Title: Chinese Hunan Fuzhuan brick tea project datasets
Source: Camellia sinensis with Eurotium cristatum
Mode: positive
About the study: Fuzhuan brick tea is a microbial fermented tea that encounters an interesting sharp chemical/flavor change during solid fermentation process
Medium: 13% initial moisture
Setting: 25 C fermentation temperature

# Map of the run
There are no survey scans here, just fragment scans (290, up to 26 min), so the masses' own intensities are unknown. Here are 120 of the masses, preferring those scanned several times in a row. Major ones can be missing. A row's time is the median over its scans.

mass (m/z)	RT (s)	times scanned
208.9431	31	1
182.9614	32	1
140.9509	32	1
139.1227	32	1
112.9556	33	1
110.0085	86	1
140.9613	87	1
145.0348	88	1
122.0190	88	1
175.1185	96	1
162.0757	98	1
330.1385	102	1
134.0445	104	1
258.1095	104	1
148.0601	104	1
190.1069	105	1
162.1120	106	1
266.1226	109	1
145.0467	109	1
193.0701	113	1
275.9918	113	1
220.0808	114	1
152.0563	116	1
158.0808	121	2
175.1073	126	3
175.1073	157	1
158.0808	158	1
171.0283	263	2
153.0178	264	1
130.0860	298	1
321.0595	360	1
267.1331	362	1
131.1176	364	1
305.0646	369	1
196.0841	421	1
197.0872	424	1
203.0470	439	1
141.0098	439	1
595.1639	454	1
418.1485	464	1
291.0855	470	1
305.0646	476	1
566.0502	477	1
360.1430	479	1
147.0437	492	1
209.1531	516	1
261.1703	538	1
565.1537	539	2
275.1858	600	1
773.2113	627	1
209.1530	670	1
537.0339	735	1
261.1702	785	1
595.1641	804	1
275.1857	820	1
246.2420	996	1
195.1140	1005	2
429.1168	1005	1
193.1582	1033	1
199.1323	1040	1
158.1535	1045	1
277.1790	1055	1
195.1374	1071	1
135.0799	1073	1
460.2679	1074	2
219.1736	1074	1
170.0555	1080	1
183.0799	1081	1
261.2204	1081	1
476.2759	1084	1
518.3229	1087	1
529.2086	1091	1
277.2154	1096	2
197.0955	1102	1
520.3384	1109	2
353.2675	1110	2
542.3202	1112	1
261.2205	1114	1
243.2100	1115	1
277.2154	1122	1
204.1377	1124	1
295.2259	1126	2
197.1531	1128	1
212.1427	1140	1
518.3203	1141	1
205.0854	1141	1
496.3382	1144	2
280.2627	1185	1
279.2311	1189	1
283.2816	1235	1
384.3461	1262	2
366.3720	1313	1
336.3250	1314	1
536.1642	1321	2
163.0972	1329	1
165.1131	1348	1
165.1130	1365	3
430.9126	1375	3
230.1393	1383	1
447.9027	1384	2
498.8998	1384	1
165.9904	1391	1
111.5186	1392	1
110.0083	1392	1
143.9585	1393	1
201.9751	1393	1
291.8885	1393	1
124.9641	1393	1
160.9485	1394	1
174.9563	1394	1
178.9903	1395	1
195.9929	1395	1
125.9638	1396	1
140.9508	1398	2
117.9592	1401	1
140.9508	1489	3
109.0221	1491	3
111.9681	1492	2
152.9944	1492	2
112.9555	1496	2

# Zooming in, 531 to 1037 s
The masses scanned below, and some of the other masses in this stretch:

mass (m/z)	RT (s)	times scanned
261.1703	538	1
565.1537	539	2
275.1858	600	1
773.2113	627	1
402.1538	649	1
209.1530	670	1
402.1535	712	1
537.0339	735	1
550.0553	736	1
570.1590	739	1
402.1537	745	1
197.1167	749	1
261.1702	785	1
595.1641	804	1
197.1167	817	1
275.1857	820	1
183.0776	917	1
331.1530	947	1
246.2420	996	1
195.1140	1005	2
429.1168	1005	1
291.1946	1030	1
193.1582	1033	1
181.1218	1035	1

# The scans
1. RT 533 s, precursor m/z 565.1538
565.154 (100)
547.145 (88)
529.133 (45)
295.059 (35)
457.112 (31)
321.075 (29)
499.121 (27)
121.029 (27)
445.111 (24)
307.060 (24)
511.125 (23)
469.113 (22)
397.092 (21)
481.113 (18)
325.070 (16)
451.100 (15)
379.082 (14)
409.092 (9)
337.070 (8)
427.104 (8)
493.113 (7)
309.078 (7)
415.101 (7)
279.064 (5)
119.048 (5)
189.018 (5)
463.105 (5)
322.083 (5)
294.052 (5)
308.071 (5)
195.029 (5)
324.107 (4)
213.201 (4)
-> The precursor loses H2O (water) to 547.145, H4O2 (two waters) to 529.133. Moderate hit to Schaftoside, O=c1cc(-c2ccc(O)cc2)oc2c(C3OCC(O)C(O)C3O)c(O)c(C3OC(CO)C(O)C(O)C3O)c(O)c12; C26H28O14 as [M+H]+. The formula is firmer than the structure. Compound class: Phenylpropanoids and polyketides > Flavonoids.

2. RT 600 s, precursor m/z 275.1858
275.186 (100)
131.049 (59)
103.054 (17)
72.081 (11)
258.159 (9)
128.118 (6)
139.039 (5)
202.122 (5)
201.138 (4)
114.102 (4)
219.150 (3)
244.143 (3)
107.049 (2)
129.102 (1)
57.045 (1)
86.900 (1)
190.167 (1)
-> Fragment formulas: 131.049 C9H7O+, 103.054 C8H7+. Likely formula C15H22N4O ([M+H]+, ion C15H23N4O+). Likely class: Cinnamic acids and derivatives.
Possible structures for C15H22N4O [M+H]+ (probability): CNC(=N)NCCCCNC(=O)C=Cc1ccccc1 (in silico), p=18%; none of these, p=82%

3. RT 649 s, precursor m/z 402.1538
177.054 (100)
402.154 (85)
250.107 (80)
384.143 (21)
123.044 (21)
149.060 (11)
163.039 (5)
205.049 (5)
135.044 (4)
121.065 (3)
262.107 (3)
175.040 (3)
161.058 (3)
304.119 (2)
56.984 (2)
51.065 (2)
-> Losses: H2O (water) to 384.143. Neutral formula C21H23NO7 ([M+H]+); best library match Puerins I-IV, SMILES C1(=O)CCC(c2c(O)cc(O)c3c2OC(c2ccc(O)c(O)c2)C(O)C3)N1CC.

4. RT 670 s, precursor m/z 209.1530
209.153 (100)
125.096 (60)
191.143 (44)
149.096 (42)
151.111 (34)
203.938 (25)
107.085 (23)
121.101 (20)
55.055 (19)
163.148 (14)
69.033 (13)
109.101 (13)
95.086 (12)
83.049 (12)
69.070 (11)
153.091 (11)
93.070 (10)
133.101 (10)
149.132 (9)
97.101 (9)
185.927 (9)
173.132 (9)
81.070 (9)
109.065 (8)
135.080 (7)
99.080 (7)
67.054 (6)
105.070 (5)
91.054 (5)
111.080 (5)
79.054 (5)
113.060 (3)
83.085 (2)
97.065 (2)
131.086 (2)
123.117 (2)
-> Assigned ions: 191.143 C13H19O+, 151.111 C10H15O+, 149.096 C10H13O+, 125.096 C8H13O+. The ion is C13H21O2+.

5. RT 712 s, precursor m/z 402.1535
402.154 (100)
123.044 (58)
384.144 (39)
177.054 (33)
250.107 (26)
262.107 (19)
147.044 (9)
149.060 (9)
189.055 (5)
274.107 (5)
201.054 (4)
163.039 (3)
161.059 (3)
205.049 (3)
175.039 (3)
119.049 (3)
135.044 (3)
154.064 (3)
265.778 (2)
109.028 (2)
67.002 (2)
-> The precursor loses H2O (water) to 384.144. Level 3: C21H23NO7 | [M+H]+ | Puerins I-IV or isomer | CCN1C(=O)CCC1c1c(O)cc(O)c2c1OC(c1ccc(O)c(O)c1)C(O)C2

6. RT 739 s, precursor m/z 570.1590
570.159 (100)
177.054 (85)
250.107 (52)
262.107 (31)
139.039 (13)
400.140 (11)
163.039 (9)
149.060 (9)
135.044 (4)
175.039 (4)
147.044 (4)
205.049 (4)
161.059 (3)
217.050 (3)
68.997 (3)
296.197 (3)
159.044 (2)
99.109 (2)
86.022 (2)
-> Assigned ions: 262.107 C14H16NO4+, 250.107 C13H16NO4+, 177.054 C10H9O3+. Tentative: Purines V-VIII gallate (C28H27NO12, [M+H]+), CCN1C(=O)CCC1c1c(O)cc(O)c2c1OC(c1cc(O)c(O)c(O)c1)C(OC(=O)c1cc(O)c(O)c(O)c1)C2, or a close isomer.

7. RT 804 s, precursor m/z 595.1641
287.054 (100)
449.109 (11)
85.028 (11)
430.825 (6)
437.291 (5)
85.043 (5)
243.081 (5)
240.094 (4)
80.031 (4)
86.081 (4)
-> Fragment formulas: 287.054 C15H11O6+, 85.028 C4H5O2+. The ion is C27H31O15+. Likely class: Flavonoids.

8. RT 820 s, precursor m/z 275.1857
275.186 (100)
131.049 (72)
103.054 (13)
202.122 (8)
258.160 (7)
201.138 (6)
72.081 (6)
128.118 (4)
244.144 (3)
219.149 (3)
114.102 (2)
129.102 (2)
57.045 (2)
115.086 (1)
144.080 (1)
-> Fragment formulas: 258.160 C15H20N3O+, 202.122 C13H16NO+, 131.049 C9H7O+, 103.054 C8H7+. Likely formula C15H22N4O ([M+H]+, ion C15H23N4O+). Likely class: Cinnamic acids and derivatives.
Possible structures for C15H22N4O [M+H]+ (probability): CNC(=N)NCCCCNC(=O)C=Cc1ccccc1 (in silico), p=18%; none of these, p=82%

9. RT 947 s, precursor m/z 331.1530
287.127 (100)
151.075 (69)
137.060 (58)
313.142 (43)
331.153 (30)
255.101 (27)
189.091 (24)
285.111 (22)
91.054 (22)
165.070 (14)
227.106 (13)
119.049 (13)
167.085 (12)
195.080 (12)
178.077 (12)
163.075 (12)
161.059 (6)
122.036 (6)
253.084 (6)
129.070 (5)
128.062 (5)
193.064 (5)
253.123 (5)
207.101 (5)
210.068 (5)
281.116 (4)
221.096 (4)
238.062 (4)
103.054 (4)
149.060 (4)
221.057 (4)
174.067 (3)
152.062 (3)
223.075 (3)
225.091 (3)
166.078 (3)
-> Peaks explained: 287.127 C17H19O4+, 151.075 C9H11O2+. The ion is C19H23O5+.

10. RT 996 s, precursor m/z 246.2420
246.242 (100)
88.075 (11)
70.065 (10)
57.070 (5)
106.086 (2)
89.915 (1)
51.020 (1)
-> The ion is C14H32NO2+.

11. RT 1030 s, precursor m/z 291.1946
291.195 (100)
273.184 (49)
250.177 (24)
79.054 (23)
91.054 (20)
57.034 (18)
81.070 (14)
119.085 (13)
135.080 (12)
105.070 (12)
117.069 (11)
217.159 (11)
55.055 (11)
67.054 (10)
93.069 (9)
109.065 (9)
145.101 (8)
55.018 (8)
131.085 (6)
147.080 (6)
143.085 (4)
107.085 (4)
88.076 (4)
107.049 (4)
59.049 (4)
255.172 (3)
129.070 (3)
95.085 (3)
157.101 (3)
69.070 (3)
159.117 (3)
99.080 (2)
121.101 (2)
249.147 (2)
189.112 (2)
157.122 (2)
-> Assigned product ions: 273.184 C18H25O2+, 79.054 C6H7+. The ion is C18H27O3+.

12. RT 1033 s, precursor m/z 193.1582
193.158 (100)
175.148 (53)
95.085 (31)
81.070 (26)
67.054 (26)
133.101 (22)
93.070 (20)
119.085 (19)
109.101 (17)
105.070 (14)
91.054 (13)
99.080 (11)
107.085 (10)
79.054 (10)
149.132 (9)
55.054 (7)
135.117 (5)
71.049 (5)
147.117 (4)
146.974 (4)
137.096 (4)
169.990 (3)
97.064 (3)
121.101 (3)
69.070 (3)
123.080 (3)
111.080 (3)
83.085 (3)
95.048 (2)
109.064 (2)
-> Fragment formulas: 175.148 C13H19+, 95.085 C7H11+, 81.070 C6H9+, 67.054 C5H7+. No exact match. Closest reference: 12-Hydroxy lauric acid, O=C(O)CCCCCCCCCCCO ([M+H-2H2O]+ 181.1587), shifted by +12.0000 (+C). That gives C13H21O+. The formula is firmer than the structure.

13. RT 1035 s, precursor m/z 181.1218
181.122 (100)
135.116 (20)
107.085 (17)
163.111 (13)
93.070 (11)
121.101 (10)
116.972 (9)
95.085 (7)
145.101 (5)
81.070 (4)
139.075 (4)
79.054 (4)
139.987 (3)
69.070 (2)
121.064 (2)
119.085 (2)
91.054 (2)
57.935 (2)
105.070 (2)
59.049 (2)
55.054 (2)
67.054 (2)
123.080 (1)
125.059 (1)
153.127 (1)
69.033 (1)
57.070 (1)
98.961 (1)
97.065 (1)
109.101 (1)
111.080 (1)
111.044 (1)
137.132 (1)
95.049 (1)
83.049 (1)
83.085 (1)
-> Putatively Dihydroactinidiolide (C11H16O2, [M+H]+): CC1(C)CCCC2(C)OC(=O)C=C12

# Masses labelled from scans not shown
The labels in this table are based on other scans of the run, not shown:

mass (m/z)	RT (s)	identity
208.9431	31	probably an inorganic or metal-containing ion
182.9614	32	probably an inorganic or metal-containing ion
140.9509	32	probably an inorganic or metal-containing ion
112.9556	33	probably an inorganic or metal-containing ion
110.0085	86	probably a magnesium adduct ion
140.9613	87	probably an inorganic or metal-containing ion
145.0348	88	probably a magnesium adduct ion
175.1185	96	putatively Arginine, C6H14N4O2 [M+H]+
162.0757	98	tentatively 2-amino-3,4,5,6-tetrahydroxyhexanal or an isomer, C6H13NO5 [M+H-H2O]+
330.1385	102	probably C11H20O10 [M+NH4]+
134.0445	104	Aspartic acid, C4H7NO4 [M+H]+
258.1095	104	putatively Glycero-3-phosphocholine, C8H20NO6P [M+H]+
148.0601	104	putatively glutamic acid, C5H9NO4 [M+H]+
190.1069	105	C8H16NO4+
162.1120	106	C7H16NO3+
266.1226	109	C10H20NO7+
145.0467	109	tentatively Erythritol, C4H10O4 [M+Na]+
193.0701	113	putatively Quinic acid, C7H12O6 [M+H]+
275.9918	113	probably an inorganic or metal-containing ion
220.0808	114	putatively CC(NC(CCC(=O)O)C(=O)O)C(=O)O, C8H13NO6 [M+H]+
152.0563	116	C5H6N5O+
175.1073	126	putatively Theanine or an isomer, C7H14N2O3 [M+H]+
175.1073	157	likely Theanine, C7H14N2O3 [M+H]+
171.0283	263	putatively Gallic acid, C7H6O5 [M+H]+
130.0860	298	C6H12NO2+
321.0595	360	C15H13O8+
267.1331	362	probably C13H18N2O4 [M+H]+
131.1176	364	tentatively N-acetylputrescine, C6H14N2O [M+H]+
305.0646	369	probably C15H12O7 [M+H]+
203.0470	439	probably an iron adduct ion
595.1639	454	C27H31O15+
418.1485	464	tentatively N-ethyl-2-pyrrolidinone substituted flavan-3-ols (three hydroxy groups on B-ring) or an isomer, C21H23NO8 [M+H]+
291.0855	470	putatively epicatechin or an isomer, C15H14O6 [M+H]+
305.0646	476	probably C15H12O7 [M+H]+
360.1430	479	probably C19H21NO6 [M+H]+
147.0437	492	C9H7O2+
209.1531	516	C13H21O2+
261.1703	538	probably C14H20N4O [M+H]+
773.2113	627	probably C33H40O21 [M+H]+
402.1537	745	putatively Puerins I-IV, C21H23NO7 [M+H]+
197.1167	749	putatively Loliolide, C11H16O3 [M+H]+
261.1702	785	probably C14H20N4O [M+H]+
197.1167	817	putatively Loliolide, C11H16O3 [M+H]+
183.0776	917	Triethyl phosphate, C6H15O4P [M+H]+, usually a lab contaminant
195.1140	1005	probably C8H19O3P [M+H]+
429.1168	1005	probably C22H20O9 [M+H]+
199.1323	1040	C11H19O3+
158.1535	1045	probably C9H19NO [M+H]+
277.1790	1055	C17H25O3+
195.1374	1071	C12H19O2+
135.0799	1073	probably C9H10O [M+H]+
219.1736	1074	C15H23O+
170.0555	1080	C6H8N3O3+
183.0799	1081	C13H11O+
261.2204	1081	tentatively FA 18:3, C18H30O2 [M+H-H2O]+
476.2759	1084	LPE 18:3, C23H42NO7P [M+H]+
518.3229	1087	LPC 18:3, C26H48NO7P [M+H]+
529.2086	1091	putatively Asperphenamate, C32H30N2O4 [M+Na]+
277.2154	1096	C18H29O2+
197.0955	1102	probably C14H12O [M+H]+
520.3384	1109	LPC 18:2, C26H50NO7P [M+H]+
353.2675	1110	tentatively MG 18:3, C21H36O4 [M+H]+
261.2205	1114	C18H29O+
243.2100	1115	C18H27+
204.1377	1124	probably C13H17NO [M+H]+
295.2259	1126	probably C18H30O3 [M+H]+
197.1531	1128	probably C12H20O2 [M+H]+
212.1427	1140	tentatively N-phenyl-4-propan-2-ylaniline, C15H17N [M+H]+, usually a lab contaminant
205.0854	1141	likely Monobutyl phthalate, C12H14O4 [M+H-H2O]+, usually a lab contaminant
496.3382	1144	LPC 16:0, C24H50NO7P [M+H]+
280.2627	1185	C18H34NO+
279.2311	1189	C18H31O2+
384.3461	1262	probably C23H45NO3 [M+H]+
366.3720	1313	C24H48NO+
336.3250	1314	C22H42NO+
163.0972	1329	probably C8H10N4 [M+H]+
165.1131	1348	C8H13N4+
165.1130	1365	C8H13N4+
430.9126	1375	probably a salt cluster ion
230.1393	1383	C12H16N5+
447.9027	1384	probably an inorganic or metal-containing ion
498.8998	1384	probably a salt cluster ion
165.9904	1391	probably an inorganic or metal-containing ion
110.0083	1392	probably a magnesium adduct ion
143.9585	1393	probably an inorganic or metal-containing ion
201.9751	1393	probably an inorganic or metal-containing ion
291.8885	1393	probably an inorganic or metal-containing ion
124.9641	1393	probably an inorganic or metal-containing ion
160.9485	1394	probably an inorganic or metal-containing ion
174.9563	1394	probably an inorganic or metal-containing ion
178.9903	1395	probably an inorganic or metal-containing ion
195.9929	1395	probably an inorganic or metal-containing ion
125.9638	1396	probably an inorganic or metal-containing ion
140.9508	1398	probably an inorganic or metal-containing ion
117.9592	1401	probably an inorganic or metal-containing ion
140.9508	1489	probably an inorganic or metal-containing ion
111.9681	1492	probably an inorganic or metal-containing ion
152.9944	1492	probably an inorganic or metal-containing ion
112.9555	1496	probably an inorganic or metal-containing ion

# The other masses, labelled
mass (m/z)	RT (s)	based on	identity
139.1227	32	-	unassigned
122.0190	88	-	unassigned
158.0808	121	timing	probably [M+H-NH3]+ of the molecule that gives 175.1073 (putatively Theanine or an isomer)
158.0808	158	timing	probably [M+H-NH3]+ of the molecule that gives 175.1073 (likely Theanine)
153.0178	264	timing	probably [M+H-H2O]+ of the molecule that gives 171.0283 (putatively Gallic acid)
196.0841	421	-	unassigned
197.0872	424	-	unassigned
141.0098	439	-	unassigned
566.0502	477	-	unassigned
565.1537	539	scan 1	tentatively Schaftoside or an isomer, C26H28O14 [M+H]+
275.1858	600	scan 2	probably C15H22N4O [M+H]+
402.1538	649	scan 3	putatively Puerins I-IV, C21H23NO7 [M+H]+
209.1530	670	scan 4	C13H21O2+
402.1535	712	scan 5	tentatively Puerins I-IV or an isomer, C21H23NO7 [M+H]+
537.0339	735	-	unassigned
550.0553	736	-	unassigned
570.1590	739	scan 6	tentatively Purines V-VIII gallate or an isomer, C28H27NO12 [M+H]+
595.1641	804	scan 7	C27H31O15+
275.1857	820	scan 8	probably C15H22N4O [M+H]+
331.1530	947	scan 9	C19H23O5+
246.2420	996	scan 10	C14H32NO2+
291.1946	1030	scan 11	C18H27O3+
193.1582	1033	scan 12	C13H21O+
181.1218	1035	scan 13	putatively Dihydroactinidiolide, C11H16O2 [M+H]+
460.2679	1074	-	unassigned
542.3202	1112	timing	probably [M+Na]+ of the molecule that gives 520.3384 (LPC 18:2)
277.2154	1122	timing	probably [M+H-H2O]+ of the molecule that gives 295.2259 (C18H30O3)
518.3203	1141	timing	probably [M+Na]+ of the molecule that gives 496.3382 (LPC 16:0)
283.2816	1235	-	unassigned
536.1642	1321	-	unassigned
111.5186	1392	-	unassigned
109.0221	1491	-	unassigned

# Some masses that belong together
- At 126 s, 2 masses probably come from one molecule, putatively Theanine or an isomer (C7H14N2O3): 175.1073 [M+H]+ and 158.0808 [M+H-NH3]+.
- At 157 s, 2 masses probably come from one molecule, likely Theanine (C7H14N2O3): 175.1073 [M+H]+ and 158.0808 [M+H-NH3]+.
- At 263 s, 2 masses probably come from one molecule, putatively Gallic acid (C7H6O5): 171.0283 [M+H]+ and 153.0178 [M+H-H2O]+.
- At 1109 s, 2 masses probably come from one molecule, LPC 18:2 (C26H50NO7P): 520.3384 [M+H]+ and 542.3202 [M+Na]+.
- At 1126 s, 2 masses probably come from one molecule, C18H30O3: 295.2259 [M+H]+ and 277.2154 [M+H-H2O]+.
- At 1144 s, 2 masses probably come from one molecule, LPC 16:0 (C24H50NO7P): 496.3382 [M+H]+ and 518.3203 [M+Na]+.